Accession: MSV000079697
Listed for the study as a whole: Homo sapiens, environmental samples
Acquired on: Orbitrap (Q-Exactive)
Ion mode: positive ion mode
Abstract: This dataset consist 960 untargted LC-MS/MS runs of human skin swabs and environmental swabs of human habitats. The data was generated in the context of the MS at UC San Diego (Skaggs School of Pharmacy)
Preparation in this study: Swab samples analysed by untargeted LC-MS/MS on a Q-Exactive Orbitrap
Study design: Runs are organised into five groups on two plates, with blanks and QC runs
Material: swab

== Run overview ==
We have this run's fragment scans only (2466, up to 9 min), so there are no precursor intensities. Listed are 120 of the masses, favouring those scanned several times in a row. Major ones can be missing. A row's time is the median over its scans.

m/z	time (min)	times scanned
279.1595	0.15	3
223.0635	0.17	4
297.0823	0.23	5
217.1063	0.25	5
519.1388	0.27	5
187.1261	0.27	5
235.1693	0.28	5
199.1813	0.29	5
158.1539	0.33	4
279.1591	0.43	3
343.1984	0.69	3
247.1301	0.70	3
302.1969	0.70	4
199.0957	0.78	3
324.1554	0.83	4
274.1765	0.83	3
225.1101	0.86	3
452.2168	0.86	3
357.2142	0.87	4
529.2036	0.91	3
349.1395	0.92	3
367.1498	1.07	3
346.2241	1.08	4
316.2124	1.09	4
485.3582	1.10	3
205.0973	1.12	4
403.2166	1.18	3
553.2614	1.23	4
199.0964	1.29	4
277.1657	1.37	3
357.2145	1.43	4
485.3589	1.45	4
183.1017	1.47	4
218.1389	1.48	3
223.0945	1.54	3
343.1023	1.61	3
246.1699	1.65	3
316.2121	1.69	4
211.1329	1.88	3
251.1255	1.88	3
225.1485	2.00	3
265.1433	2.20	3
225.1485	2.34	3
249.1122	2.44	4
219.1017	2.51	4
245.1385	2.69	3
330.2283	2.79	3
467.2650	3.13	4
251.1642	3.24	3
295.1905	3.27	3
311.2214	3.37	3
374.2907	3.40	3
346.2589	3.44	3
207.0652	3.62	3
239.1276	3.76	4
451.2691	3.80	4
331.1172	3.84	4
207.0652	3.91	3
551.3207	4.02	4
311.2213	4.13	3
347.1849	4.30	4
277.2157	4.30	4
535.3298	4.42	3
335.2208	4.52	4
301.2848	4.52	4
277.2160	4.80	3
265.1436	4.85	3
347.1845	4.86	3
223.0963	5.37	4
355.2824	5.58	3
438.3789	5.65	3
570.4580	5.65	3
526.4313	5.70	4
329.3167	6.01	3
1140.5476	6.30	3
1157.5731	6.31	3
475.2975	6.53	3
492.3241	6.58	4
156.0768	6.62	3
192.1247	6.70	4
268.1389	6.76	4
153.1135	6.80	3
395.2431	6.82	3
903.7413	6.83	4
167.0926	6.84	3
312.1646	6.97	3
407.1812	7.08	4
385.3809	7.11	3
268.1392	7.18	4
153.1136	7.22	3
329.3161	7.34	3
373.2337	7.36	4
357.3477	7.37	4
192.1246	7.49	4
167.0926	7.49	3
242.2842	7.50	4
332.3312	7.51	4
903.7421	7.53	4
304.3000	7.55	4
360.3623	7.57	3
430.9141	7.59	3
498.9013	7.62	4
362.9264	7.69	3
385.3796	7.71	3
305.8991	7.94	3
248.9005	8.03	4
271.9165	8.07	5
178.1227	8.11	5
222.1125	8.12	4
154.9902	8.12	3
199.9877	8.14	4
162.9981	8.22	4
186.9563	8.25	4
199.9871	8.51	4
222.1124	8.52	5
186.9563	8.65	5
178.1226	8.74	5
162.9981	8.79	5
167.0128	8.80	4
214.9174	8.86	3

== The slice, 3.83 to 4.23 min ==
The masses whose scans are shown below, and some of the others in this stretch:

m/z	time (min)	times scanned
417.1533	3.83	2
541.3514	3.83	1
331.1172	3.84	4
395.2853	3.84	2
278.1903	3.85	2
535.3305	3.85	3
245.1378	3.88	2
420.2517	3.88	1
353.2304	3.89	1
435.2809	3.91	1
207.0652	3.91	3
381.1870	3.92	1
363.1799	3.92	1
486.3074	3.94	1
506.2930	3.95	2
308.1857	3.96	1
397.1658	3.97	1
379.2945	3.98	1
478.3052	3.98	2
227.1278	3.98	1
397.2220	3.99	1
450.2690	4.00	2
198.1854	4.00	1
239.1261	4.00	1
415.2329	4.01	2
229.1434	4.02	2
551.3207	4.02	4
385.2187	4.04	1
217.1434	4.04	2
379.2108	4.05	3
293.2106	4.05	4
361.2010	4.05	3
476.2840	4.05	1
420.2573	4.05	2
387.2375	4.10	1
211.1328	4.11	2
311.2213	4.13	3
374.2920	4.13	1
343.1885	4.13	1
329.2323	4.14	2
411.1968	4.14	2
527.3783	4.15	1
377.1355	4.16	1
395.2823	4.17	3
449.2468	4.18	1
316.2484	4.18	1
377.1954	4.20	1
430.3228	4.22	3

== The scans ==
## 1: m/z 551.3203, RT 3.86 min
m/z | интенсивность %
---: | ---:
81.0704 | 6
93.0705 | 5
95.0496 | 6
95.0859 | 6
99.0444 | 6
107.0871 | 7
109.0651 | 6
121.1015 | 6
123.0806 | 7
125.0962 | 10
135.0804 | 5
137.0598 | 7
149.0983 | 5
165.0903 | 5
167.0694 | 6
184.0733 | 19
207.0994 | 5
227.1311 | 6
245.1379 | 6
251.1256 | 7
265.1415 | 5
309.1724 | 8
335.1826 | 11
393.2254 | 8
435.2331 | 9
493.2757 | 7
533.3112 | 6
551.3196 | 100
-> Losses from the precursor: H2O to 533.3112. Small ions: 109.0651 C7H9O+, 99.0444 C5H7O2+, 95.0859 C7H11+, 95.0496 C6H7O+, 93.0705 C7H9+, 81.0704 C6H9+. No confident formula. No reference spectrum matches.

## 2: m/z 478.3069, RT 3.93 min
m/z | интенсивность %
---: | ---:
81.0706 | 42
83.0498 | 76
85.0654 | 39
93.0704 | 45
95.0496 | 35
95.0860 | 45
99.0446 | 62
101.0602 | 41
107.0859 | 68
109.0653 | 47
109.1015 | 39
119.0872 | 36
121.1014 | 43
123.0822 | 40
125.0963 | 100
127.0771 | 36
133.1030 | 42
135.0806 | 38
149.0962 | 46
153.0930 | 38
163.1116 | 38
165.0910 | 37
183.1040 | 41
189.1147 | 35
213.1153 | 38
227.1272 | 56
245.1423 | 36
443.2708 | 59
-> Losses from the precursor: H2O + NH3 to 443.2708. Small ions: 149.0962 C10H13O+, 109.1015 C8H13+, 109.0653 C7H9O+, 107.0859 C8H11+, 101.0602 C5H9O2+, 99.0446 C5H7O2+, 95.0860 C7H11+, 95.0496 C6H7O+, 93.0704 C7H9+, 85.0654 C5H9O+, 83.0498 C5H7O+, 81.0706 C6H9+. Candidate ion formulas, none certain: C29H40N3O3+ 0.41. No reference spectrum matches.

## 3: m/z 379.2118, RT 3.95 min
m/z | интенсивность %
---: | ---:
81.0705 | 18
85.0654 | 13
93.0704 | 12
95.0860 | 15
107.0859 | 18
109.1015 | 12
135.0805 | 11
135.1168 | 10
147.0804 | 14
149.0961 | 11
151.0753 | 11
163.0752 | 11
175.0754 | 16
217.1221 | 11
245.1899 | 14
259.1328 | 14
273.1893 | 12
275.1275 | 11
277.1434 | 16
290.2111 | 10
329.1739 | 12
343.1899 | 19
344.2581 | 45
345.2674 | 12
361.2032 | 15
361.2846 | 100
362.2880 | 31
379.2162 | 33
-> Tentative composition C21H31O6+.
Candidates for C21H30O6 [M+H]+, with the chance of each:
  CCCCCCCCCC(=CC1=C(C)C(=O)C(OC)=C(OC)C1=O)C(=O)O 0.21
  Bicycloalternarene E, CC(=CCCC1(C)OC2=C(CC1O)C(=O)C(O)CC2)CCC=C(C)C(=O)O 0.04
  none of these 0.75
Peaks:
  379.2162 precursor
  343.1899 C21H27O4+ (2 H2O lost)
  329.1739 C20H25O4+
  277.1434 C16H21O4+ (C5H10O2 lost)
  275.1275 C16H19O4+ (C5H12O2 lost)
  259.1328 C16H19O3+ (C5H12O3 lost)
  245.1899 C17H25O+ (C4H6O5 lost)
  217.1221 C14H17O2+ (C7H14O4 lost)
  175.0754 C11H11O2+
  163.0752 C10H11O2+
  151.0753 C9H11O2+
  149.0961 C10H13O+
  147.0804 C10H11O+
  135.1168 C10H15+
  109.1015 C8H13+
  107.0859 C8H11+
  95.0860 C7H11+
  93.0704 C7H9+
  85.0654 C5H9O+
  81.0705 C6H9+

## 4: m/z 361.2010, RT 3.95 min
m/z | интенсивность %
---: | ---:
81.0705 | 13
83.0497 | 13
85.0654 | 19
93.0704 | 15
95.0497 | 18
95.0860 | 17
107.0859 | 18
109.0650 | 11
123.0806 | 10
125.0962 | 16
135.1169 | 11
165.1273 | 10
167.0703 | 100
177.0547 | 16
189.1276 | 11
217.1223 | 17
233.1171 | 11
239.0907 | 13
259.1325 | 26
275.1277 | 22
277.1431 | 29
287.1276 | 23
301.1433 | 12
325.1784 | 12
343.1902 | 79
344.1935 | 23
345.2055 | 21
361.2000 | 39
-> Composition C21H29O5+; not identified further.
Peaks:
  361.2000 precursor
  343.1902 C21H27O4+ (H2O lost)
  301.1433 C18H21O4+ (C3H8O lost)
  287.1276 C17H19O4+ (C4H10O lost)
  277.1431 C16H21O4+ (C5H8O lost)
  275.1277 C16H19O4+ (C5H10O lost)
  259.1325 C16H19O3+ (C5H10O2 lost)
  239.0907 C12H15O5+ (C9H14 lost)
  233.1171 C14H17O3+ (C7H12O2 lost)
  217.1223 C14H17O2+ (C7H12O3 lost)
  189.1276 C13H17O+ (C8H12O4 lost)
  177.0547 C10H9O3+ (C11H20O2 lost)
  167.0703 C9H11O3+ (C12H18O2 lost)
  165.1273 C11H17O+ (C10H12O4 lost)
  135.1169 C10H15+
  109.0650 C7H9O+
  107.0859 C8H11+
  95.0860 C7H11+
  95.0497 C6H7O+
  93.0704 C7H9+
  85.0654 C5H9O+
  83.0497 C5H7O+
  81.0705 C6H9+

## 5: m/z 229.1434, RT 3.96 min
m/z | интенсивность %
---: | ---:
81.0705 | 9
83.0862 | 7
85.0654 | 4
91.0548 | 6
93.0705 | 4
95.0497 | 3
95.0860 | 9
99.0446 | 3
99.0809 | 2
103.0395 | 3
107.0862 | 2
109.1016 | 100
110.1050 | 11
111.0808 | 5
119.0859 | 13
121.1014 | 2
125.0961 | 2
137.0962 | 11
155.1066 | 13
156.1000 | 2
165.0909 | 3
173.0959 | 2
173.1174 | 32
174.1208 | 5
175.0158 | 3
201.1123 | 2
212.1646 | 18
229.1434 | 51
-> Likely formula C12H20O4 ([M+H]+, ion C12H21O4+).
Peaks:
  229.1434 precursor
  173.1174 C9H17O3+ (C3H4O lost)
  155.1066 C9H15O2+ (C3H6O2 lost)
  137.0962 C9H13O+ (C3H8O3 lost)
  119.0859 C9H11+
  111.0808 C7H11O+ (C5H10O3 lost)
  109.1016 C8H13+ (C4H8O4 lost)
  95.0860 C7H11+ (C5H10O4 lost)
  93.0705 C7H9+ (C5H12O4 lost)
  91.0548 C7H7+
  83.0862 C6H11+ (C6H10O4 lost)
  81.0705 C6H9+ (C6H12O4 lost)

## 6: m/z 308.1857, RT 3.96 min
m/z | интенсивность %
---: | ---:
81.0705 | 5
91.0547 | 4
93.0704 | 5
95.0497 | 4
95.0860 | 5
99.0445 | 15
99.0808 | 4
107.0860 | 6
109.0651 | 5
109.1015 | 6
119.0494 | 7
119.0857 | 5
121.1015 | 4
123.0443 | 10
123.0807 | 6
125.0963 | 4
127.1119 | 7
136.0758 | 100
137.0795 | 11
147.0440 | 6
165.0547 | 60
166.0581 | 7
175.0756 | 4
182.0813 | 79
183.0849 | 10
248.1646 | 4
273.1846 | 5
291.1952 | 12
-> C17H25NO4, seen as [M+H]+. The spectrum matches Tyr-C8:0, CCCCCCCC(=O)NC(Cc1ccc(O)cc1)C(=O)O (MSI level 2). No standard was run, so an isomer is possible.
Peaks:
  248.1646 C15H22NO2+ (C2H4O2 lost)
  182.0813 C9H12NO3+ (C8H14O lost)
  175.0756 C11H11O2+ (C6H15NO2 lost)
  165.0547 C9H9O3+ (C8H17NO lost)
  147.0440 C9H7O2+ (C8H19NO2 lost)
  136.0758 C8H10NO+ tyrosine immonium
  127.1119 C8H15O+ (C9H11NO3 lost)
  123.0443 C7H7O2+ (C10H19NO2 lost)
  119.0857 C9H11+ (C8H15NO4 lost)
  119.0494 C8H7O+ (C9H19NO3 lost)
  109.1015 C8H13+ (C9H13NO4 lost)
  109.0651 C7H9O+ (C10H17NO3 lost)
  107.0860 C8H11+
  99.0808 C6H11O+
  99.0445 C5H7O2+
  95.0860 C7H11+
  95.0497 C6H7O+
  93.0704 C7H9+
  91.0547 C7H7+ benzyl/tropylium
  81.0705 C6H9+

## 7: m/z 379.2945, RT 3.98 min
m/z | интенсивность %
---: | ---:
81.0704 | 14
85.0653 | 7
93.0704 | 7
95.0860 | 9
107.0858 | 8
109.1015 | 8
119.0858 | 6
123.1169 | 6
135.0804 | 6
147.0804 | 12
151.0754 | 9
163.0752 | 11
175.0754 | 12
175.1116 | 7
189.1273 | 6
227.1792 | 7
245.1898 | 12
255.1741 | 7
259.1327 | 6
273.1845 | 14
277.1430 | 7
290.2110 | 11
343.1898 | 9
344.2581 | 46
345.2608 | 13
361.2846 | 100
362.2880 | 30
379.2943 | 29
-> Likely formula C22H38N2O3 ([M+H]+, ion C22H39N2O3+).
Peaks:
  379.2943 precursor
  361.2846 C22H37N2O2+ (H2O lost)
  344.2581 C22H34NO2+ (H2O + NH3 lost)
  290.2110 C18H28NO2+ (C4H11NO lost)
  245.1898 C17H25O+ (C5H14N2O2 lost)
  189.1273 C13H17O+ (C9H22N2O2 lost)
  175.1116 C12H15O+
  175.0754 C11H11O2+
  163.0752 C10H11O2+
  151.0754 C9H11O2+
  147.0804 C10H11O+
  123.1169 C9H15+
  119.0858 C9H11+
  109.1015 C8H13+
  107.0858 C8H11+
  95.0860 C7H11+
  93.0704 C7H9+
  85.0653 C5H9O+
  81.0704 C6H9+

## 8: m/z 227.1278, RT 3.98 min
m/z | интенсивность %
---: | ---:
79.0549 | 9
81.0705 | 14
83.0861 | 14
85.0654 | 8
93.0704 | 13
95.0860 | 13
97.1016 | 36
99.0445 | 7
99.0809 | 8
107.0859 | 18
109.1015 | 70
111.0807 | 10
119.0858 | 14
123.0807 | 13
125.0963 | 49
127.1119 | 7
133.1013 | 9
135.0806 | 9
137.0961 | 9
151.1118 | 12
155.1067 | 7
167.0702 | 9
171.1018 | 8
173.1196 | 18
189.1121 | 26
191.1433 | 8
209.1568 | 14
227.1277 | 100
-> Composition C12H19O4+; not identified further. May be an in-source fragment.
Peaks:
  227.1277 precursor
  189.1121 C9H17O4+ (C3H2 lost)
  171.1018 C9H15O3+ (C3H4O lost)
  167.0702 C9H11O3+ (C3H8O lost)
  155.1067 C9H15O2+ (C3H4O2 lost)
  151.1118 C10H15O+ (C2H4O3 lost)
  137.0961 C9H13O+ (C3H6O3 lost)
  127.1119 C8H15O+ (C4H4O3 lost)
  119.0858 C9H11+ (C3H8O4 lost)
  111.0807 C7H11O+ (C5H8O3 lost)
  109.1015 C8H13+ (C4H6O4 lost)
  107.0859 C8H11+ (C4H8O4 lost)
  99.0809 C6H11O+ (C6H8O3 lost)
  99.0445 C5H7O2+ (C7H12O2 lost)
  97.1016 C7H13+ (C5H6O4 lost)
  95.0860 C7H11+ (C5H8O4 lost)
  93.0704 C7H9+ (C5H10O4 lost)
  85.0654 C5H9O+ (C7H10O3 lost)
  83.0861 C6H11+ (C6H8O4 lost)
  81.0705 C6H9+ (C6H10O4 lost)
  79.0549 C6H7+ (C6H12O4 lost)

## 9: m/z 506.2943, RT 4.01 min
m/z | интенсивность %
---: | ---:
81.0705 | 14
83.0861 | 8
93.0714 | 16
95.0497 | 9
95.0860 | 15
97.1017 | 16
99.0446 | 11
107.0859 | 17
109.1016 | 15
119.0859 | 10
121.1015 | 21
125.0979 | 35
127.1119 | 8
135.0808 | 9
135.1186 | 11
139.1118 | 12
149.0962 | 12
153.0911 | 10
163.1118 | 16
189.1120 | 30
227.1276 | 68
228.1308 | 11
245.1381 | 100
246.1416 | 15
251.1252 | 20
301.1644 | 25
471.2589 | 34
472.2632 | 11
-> Tentative composition C24H44NO10+.
Peaks:
  471.2589 C24H39O9+ (H2O + NH3 lost)
  301.1644 C15H25O6+
  245.1381 C12H21O5+
  227.1276 C12H19O4+
  189.1120 C9H17O4+
  163.1118 C11H15O+
  153.0911 C9H13O2+
  149.0962 C10H13O+
  139.1118 C9H15O+
  127.1119 C8H15O+
  119.0859 C9H11+
  109.1016 C8H13+
  107.0859 C8H11+
  99.0446 C5H7O2+
  97.1017 C7H13+
  95.0860 C7H11+
  95.0497 C6H7O+
  83.0861 C6H11+
  81.0705 C6H9+

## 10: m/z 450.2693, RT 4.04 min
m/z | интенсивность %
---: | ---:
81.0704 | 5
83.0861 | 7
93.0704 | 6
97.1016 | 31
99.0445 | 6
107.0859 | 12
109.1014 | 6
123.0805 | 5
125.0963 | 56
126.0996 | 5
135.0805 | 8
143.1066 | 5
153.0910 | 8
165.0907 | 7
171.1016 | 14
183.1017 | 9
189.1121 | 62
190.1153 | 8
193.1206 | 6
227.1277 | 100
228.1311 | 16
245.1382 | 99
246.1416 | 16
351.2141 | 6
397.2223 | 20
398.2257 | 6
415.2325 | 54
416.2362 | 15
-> Tentative composition C21H40NO9+.
Peaks:
  415.2325 C21H35O8+ (H2O + NH3 lost)
  397.2223 C21H33O7+ (2 H2O + NH3 lost)
  245.1382 C12H21O5+
  227.1277 C12H19O4+
  189.1121 C9H17O4+
  183.1017 C10H15O3+
  171.1016 C9H15O3+
  165.0907 C10H13O2+
  153.0910 C9H13O2+
  143.1066 C8H15O2+
  109.1014 C8H13+
  107.0859 C8H11+
  99.0445 C5H7O2+
  97.1016 C7H13+
  93.0704 C7H9+
  83.0861 C6H11+
  81.0704 C6H9+

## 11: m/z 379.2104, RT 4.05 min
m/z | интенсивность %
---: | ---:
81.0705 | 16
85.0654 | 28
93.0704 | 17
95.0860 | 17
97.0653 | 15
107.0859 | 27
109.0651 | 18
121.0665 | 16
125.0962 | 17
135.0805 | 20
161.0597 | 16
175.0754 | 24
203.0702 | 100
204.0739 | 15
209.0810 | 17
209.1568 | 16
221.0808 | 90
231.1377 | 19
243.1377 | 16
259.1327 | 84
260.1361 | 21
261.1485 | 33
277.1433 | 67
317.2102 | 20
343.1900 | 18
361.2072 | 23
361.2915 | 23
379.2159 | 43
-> Tentative composition C21H31O6+. This ion alone may not settle the call.
Peaks:
  379.2159 precursor
  343.1900 C21H27O4+ (2 H2O lost)
  317.2102 C20H29O3+ (CH2O3 lost)
  277.1433 C16H21O4+ (C5H10O2 lost)
  261.1485 C16H21O3+ (C5H10O3 lost)
  259.1327 C16H19O3+ (C5H12O3 lost)
  243.1377 C16H19O2+ (C5H12O4 lost)
  231.1377 C15H19O2+ (C6H12O4 lost)
  221.0808 C12H13O4+ (C9H18O2 lost)
  209.0810 C11H13O4+ (C10H18O2 lost)
  203.0702 C12H11O3+ (C9H20O3 lost)
  175.0754 C11H11O2+
  161.0597 C10H9O2+
  109.0651 C7H9O+
  107.0859 C8H11+
  97.0653 C6H9O+
  95.0860 C7H11+
  93.0704 C7H9+
  85.0654 C5H9O+
  81.0705 C6H9+

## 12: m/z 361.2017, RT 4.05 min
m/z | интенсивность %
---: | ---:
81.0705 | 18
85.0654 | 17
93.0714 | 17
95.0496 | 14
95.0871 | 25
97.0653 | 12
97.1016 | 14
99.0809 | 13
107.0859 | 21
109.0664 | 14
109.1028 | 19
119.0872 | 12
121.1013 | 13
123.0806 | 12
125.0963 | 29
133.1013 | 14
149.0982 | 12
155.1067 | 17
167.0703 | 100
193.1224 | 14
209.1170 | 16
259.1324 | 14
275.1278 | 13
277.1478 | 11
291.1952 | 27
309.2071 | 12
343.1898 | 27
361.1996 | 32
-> Likely formula C21H28O5 ([M+H]+, ion C21H29O5+).
Peaks:
  361.1996 precursor
  343.1898 C21H27O4+ (H2O lost)
  291.1952 C18H27O3+ (C3H2O2 lost)
  275.1278 C16H19O4+ (C5H10O lost)
  259.1324 C16H19O3+ (C5H10O2 lost)
  209.1170 C12H17O3+ (C9H12O2 lost)
  193.1224 C12H17O2+ (C9H12O3 lost)
  167.0703 C9H11O3+ (C12H18O2 lost)
  155.1067 C9H15O2+
  107.0859 C8H11+
  99.0809 C6H11O+
  97.1016 C7H13+
  97.0653 C6H9O+
  95.0496 C6H7O+
  85.0654 C5H9O+
  81.0705 C6H9+

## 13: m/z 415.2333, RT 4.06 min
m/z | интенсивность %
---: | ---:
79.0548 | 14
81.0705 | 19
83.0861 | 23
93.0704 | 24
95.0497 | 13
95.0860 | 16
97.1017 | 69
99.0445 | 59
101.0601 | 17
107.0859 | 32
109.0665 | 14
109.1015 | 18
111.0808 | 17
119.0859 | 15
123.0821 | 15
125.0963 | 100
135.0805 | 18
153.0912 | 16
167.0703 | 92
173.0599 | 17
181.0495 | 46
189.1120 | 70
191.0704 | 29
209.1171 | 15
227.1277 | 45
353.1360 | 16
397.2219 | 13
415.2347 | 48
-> Tentative composition C21H35O8+.
Peaks:
  415.2347 precursor
  397.2219 C21H33O7+ (H2O lost)
  227.1277 C12H19O4+ (C9H16O4 lost)
  209.1171 C12H17O3+
  191.0704 C11H11O3+
  189.1120 C9H17O4+
  181.0495 C9H9O4+
  173.0599 C11H9O2+
  167.0703 C9H11O3+
  153.0912 C9H13O2+
  119.0859 C9H11+
  111.0808 C7H11O+
  109.1015 C8H13+
  107.0859 C8H11+
  101.0601 C5H9O2+
  99.0445 C5H7O2+
  97.1017 C7H13+
  95.0860 C7H11+
  95.0497 C6H7O+
  93.0704 C7H9+
  83.0861 C6H11+
  81.0705 C6H9+
  79.0548 C6H7+

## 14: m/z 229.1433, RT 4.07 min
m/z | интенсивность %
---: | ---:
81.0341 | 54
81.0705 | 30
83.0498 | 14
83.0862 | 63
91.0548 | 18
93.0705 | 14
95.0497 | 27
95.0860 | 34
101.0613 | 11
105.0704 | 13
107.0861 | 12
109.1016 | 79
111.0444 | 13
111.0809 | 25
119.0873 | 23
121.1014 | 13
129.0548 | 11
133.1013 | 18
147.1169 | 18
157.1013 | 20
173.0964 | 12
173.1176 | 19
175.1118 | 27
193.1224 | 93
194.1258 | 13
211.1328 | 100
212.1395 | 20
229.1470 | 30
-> Composition C12H21O4+; not identified further.
Peaks:
  211.1328 C12H19O3+ (H2O lost)
  193.1224 C12H17O2+ (2 H2O lost)
  175.1118 C12H15O+ (3 H2O lost)
  173.1176 C9H17O3+ (C3H4O lost)
  157.1013 C12H13+
  147.1169 C11H15+
  129.0548 C6H9O3+ (C6H12O lost)
  111.0809 C7H11O+ (C5H10O3 lost)
  111.0444 C6H7O2+ (C6H14O2 lost)
  109.1016 C8H13+ (C4H8O4 lost)
  107.0861 C8H11+ (C4H10O4 lost)
  105.0704 C8H9+
  95.0860 C7H11+ (C5H10O4 lost)
  95.0497 C6H7O+ (C6H14O3 lost)
  93.0705 C7H9+ (C5H12O4 lost)
  91.0548 C7H7+
  83.0862 C6H11+ (C6H10O4 lost)
  83.0498 C5H7O+ (C7H14O3 lost)
  81.0705 C6H9+ (C6H12O4 lost)
  81.0341 C5H5O+ (C7H16O3 lost)

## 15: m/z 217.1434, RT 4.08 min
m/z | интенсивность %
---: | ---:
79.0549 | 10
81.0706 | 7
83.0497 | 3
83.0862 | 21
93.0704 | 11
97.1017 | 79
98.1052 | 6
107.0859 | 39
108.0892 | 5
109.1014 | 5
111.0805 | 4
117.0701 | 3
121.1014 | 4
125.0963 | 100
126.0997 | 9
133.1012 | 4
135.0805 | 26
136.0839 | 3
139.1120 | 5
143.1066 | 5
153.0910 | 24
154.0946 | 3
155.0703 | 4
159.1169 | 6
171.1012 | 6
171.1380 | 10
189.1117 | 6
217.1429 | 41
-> Composition C11H21O4+; not identified further.
Peaks:
  217.1429 precursor
  189.1117 C9H17O4+ (C2H4 lost)
  171.1380 C10H19O2+ (CH2O2 lost)
  171.1012 C9H15O3+ (C2H6O lost)
  153.0910 C9H13O2+
  143.1066 C8H15O2+ (C3H6O2 lost)
  139.1120 C9H15O+ (C2H6O3 lost)
  109.1014 C8H13+ (C3H8O4 lost)
  107.0859 C8H11+
  97.1017 C7H13+ (C4H8O4 lost)
  93.0704 C7H9+
  83.0862 C6H11+ (C5H10O4 lost)
  81.0706 C6H9+ (C5H12O4 lost)
  79.0549 C6H7+

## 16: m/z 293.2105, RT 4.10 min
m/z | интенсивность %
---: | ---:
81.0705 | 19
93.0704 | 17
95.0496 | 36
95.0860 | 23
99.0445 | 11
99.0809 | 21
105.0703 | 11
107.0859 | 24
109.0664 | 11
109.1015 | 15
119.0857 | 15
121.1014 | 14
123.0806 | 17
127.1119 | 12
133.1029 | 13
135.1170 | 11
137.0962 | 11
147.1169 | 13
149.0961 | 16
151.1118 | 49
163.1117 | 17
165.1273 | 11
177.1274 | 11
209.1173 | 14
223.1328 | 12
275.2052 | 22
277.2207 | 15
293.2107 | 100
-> Composition C18H29O3+; not identified further.
Peaks:
  293.2107 precursor
  223.1328 C13H19O3+ (C5H10 lost)
  209.1173 C12H17O3+ (C6H12 lost)
  177.1274 C12H17O+ (C6H12O2 lost)
  165.1273 C11H17O+ (C7H12O2 lost)
  163.1117 C11H15O+ (C7H14O2 lost)
  151.1118 C10H15O+ (C8H14O2 lost)
  149.0961 C10H13O+ (C8H16O2 lost)
  147.1169 C11H15+ (C7H14O3 lost)
  137.0962 C9H13O+ (C9H16O2 lost)
  135.1170 C10H15+ (C8H14O3 lost)
  127.1119 C8H15O+ (C10H14O2 lost)
  119.0857 C9H11+ (C9H18O3 lost)
  109.1015 C8H13+ (C10H16O3 lost)
  107.0859 C8H11+ (C10H18O3 lost)
  105.0703 C8H9+ (C10H20O3 lost)
  99.0809 C6H11O+ (C12H18O2 lost)
  99.0445 C5H7O2+ (C13H22O lost)
  95.0860 C7H11+ (C11H18O3 lost)
  95.0496 C6H7O+ (C12H22O2 lost)
  93.0704 C7H9+
  81.0705 C6H9+

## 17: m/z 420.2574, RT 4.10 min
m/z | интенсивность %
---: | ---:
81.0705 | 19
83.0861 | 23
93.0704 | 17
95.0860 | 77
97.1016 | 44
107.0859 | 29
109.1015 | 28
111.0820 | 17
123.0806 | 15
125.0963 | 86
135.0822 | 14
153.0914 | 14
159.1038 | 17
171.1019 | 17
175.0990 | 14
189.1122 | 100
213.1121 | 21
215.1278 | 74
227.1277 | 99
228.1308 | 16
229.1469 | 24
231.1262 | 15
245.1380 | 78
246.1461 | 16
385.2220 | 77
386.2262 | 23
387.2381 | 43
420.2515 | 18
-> Tentative composition C20H38NO8+.
Peaks:
  385.2220 C20H33O7+ (H2O + NH3 lost)
  245.1380 C12H21O5+ (C8H17NO3 lost)
  231.1262 C14H17NO2+•
  229.1469 C15H19NO+•
  227.1277 C12H19O4+ (C8H19NO4 lost)
  215.1278 C11H19O4+
  213.1121 C11H17O4+
  189.1122 C9H17O4+
  175.0990 C11H13NO+•
  171.1019 C9H15O3+
  159.1038 C11H13N+•
  153.0914 C9H13O2+
  109.1015 C8H13+
  107.0859 C8H11+
  97.1016 C7H13+
  95.0860 C7H11+
  93.0704 C7H9+
  83.0861 C6H11+
  81.0705 C6H9+

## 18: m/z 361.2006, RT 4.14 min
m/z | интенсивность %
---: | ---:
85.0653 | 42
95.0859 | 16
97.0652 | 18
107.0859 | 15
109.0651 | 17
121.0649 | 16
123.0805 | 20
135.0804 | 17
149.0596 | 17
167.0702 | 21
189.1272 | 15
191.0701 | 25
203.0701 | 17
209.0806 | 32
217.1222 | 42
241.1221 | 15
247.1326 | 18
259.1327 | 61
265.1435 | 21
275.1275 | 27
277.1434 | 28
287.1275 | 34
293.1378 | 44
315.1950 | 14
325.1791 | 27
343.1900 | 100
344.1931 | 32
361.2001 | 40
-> Composition C21H29O5+; not identified further.
Peaks:
  361.2001 precursor
  343.1900 C21H27O4+ (H2O lost)
  325.1791 C21H25O3+ (2 H2O lost)
  315.1950 C20H27O3+ (CH2O2 lost)
  293.1378 C16H21O5+ (C5H8 lost)
  287.1275 C17H19O4+ (C4H10O lost)
  277.1434 C16H21O4+ (C5H8O lost)
  275.1275 C16H19O4+ (C5H10O lost)
  265.1435 C15H21O4+ (C6H8O lost)
  259.1327 C16H19O3+ (C5H10O2 lost)
  247.1326 C15H19O3+ (C6H10O2 lost)
  241.1221 C16H17O2+ (C5H12O3 lost)
  217.1222 C14H17O2+ (C7H12O3 lost)
  209.0806 C11H13O4+ (C10H16O lost)
  203.0701 C12H11O3+ (C9H18O2 lost)
  191.0701 C11H11O3+ (C10H18O2 lost)
  189.1272 C13H17O+ (C8H12O4 lost)
  167.0702 C9H11O3+ (C12H18O2 lost)
  149.0596 C9H9O2+
  121.0649 C8H9O+
  109.0651 C7H9O+
  107.0859 C8H11+
  97.0652 C6H9O+
  95.0859 C7H11+
  85.0653 C5H9O+

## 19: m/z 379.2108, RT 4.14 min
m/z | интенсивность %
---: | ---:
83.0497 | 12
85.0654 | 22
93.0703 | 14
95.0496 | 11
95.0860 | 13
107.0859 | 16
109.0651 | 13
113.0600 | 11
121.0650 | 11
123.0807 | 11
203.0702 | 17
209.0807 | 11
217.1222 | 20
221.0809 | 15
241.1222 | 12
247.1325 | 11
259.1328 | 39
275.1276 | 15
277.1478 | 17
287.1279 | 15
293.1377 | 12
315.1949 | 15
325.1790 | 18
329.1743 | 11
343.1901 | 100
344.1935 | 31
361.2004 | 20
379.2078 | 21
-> Tentative composition C21H31O6+.
Peaks:
  379.2078 precursor
  361.2004 C21H29O5+ (H2O lost)
  343.1901 C21H27O4+ (2 H2O lost)
  329.1743 C20H25O4+
  325.1790 C21H25O3+ (3 H2O lost)
  315.1949 C20H27O3+ (CH2O2 + H2O lost)
  293.1377 C16H21O5+ (C5H10O lost)
  275.1276 C16H19O4+ (C5H12O2 lost)
  259.1328 C16H19O3+ (C5H12O3 lost)
  247.1325 C15H19O3+ (C6H12O3 lost)
  221.0809 C12H13O4+ (C9H18O2 lost)
  217.1222 C14H17O2+ (C7H14O4 lost)
  209.0807 C11H13O4+ (C10H18O2 lost)
  203.0702 C12H11O3+ (C9H20O3 lost)
  121.0650 C8H9O+
  113.0600 C6H9O2+
  109.0651 C7H9O+
  107.0859 C8H11+
  95.0860 C7H11+
  95.0496 C6H7O+
  93.0703 C7H9+
  85.0654 C5H9O+
  83.0497 C5H7O+

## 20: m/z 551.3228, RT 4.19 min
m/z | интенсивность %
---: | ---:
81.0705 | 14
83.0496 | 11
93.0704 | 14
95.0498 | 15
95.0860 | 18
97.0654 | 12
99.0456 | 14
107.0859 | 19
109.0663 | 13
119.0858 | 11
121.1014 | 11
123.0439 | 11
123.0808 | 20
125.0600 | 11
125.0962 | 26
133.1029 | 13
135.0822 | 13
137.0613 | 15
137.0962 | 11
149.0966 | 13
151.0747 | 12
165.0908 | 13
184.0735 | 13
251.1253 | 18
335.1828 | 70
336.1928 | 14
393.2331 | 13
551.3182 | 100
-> Small ions: 149.0966 C10H13O+, 137.0962 C9H13O+, 125.0600 C7H9O2+, 119.0858 C9H11+, 107.0859 C8H11+, 97.0654 C6H9O+, 95.0860 C7H11+, 95.0498 C6H7O+, 93.0704 C7H9+, 83.0496 C5H7O+, 81.0705 C6H9+. No confident formula. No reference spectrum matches.

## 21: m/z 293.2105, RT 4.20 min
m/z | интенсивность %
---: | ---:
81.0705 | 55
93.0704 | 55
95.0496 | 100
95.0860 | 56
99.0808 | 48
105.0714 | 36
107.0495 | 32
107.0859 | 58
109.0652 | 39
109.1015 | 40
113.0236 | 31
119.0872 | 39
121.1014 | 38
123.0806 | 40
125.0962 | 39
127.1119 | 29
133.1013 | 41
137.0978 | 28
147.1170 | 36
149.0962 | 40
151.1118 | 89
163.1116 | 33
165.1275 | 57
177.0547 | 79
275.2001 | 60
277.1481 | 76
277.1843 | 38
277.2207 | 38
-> Losses from the precursor: H2O to 275.2001. Small ions: 165.1275 C11H17O+, 151.1118 C10H15O+, 149.0962 C10H13O+, 147.1170 C11H15+, 127.1119 C8H15O+, 113.0236 C5H5O3+, 109.1015 C8H13+, 109.0652 C7H9O+, 107.0859 C8H11+, 107.0495 C7H7O+, 99.0808 C6H11O+, 95.0860 C7H11+, 95.0496 C6H7O+, 93.0704 C7H9+, 81.0705 C6H9+. No confident formula. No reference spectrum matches.

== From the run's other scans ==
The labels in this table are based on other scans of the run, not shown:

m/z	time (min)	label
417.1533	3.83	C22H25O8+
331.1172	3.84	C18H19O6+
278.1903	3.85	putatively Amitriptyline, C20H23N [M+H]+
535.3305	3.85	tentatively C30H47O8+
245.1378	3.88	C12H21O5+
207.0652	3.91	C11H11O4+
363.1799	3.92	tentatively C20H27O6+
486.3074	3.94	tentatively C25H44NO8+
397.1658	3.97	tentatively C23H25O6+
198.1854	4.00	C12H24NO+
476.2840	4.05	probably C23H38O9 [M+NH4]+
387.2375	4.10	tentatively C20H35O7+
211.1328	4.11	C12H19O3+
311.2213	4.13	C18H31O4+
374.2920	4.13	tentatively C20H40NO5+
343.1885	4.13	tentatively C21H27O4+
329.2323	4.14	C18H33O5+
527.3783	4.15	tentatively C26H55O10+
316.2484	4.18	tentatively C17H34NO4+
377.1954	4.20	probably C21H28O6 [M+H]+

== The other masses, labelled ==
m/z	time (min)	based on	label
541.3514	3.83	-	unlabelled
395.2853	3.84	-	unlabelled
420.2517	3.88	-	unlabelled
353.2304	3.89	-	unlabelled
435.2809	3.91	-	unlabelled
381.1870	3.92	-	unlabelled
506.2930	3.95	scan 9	tentatively C24H44NO10+
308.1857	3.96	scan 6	putatively Tyr-C8:0, C17H25NO4 [M+H]+
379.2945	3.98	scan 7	probably C22H38N2O3 [M+H]+
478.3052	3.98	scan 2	unlabelled
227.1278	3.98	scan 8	C12H19O4+
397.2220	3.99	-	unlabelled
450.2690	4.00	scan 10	tentatively C21H40NO9+
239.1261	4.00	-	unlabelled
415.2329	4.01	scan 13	tentatively C21H35O8+
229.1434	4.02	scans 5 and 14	probably C12H20O4 [M+H]+
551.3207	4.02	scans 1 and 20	unlabelled
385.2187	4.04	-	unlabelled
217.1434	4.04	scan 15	C11H21O4+
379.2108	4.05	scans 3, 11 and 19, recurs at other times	tentatively C21H31O6+ (perhaps background, or a peak's tail)
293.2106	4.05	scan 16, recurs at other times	C18H29O3+ (perhaps background, or a peak's tail)
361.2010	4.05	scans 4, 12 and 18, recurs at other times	probably C21H28O5 [M+H]+ (perhaps background, or a peak's tail)
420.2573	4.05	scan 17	tentatively C20H38NO8+
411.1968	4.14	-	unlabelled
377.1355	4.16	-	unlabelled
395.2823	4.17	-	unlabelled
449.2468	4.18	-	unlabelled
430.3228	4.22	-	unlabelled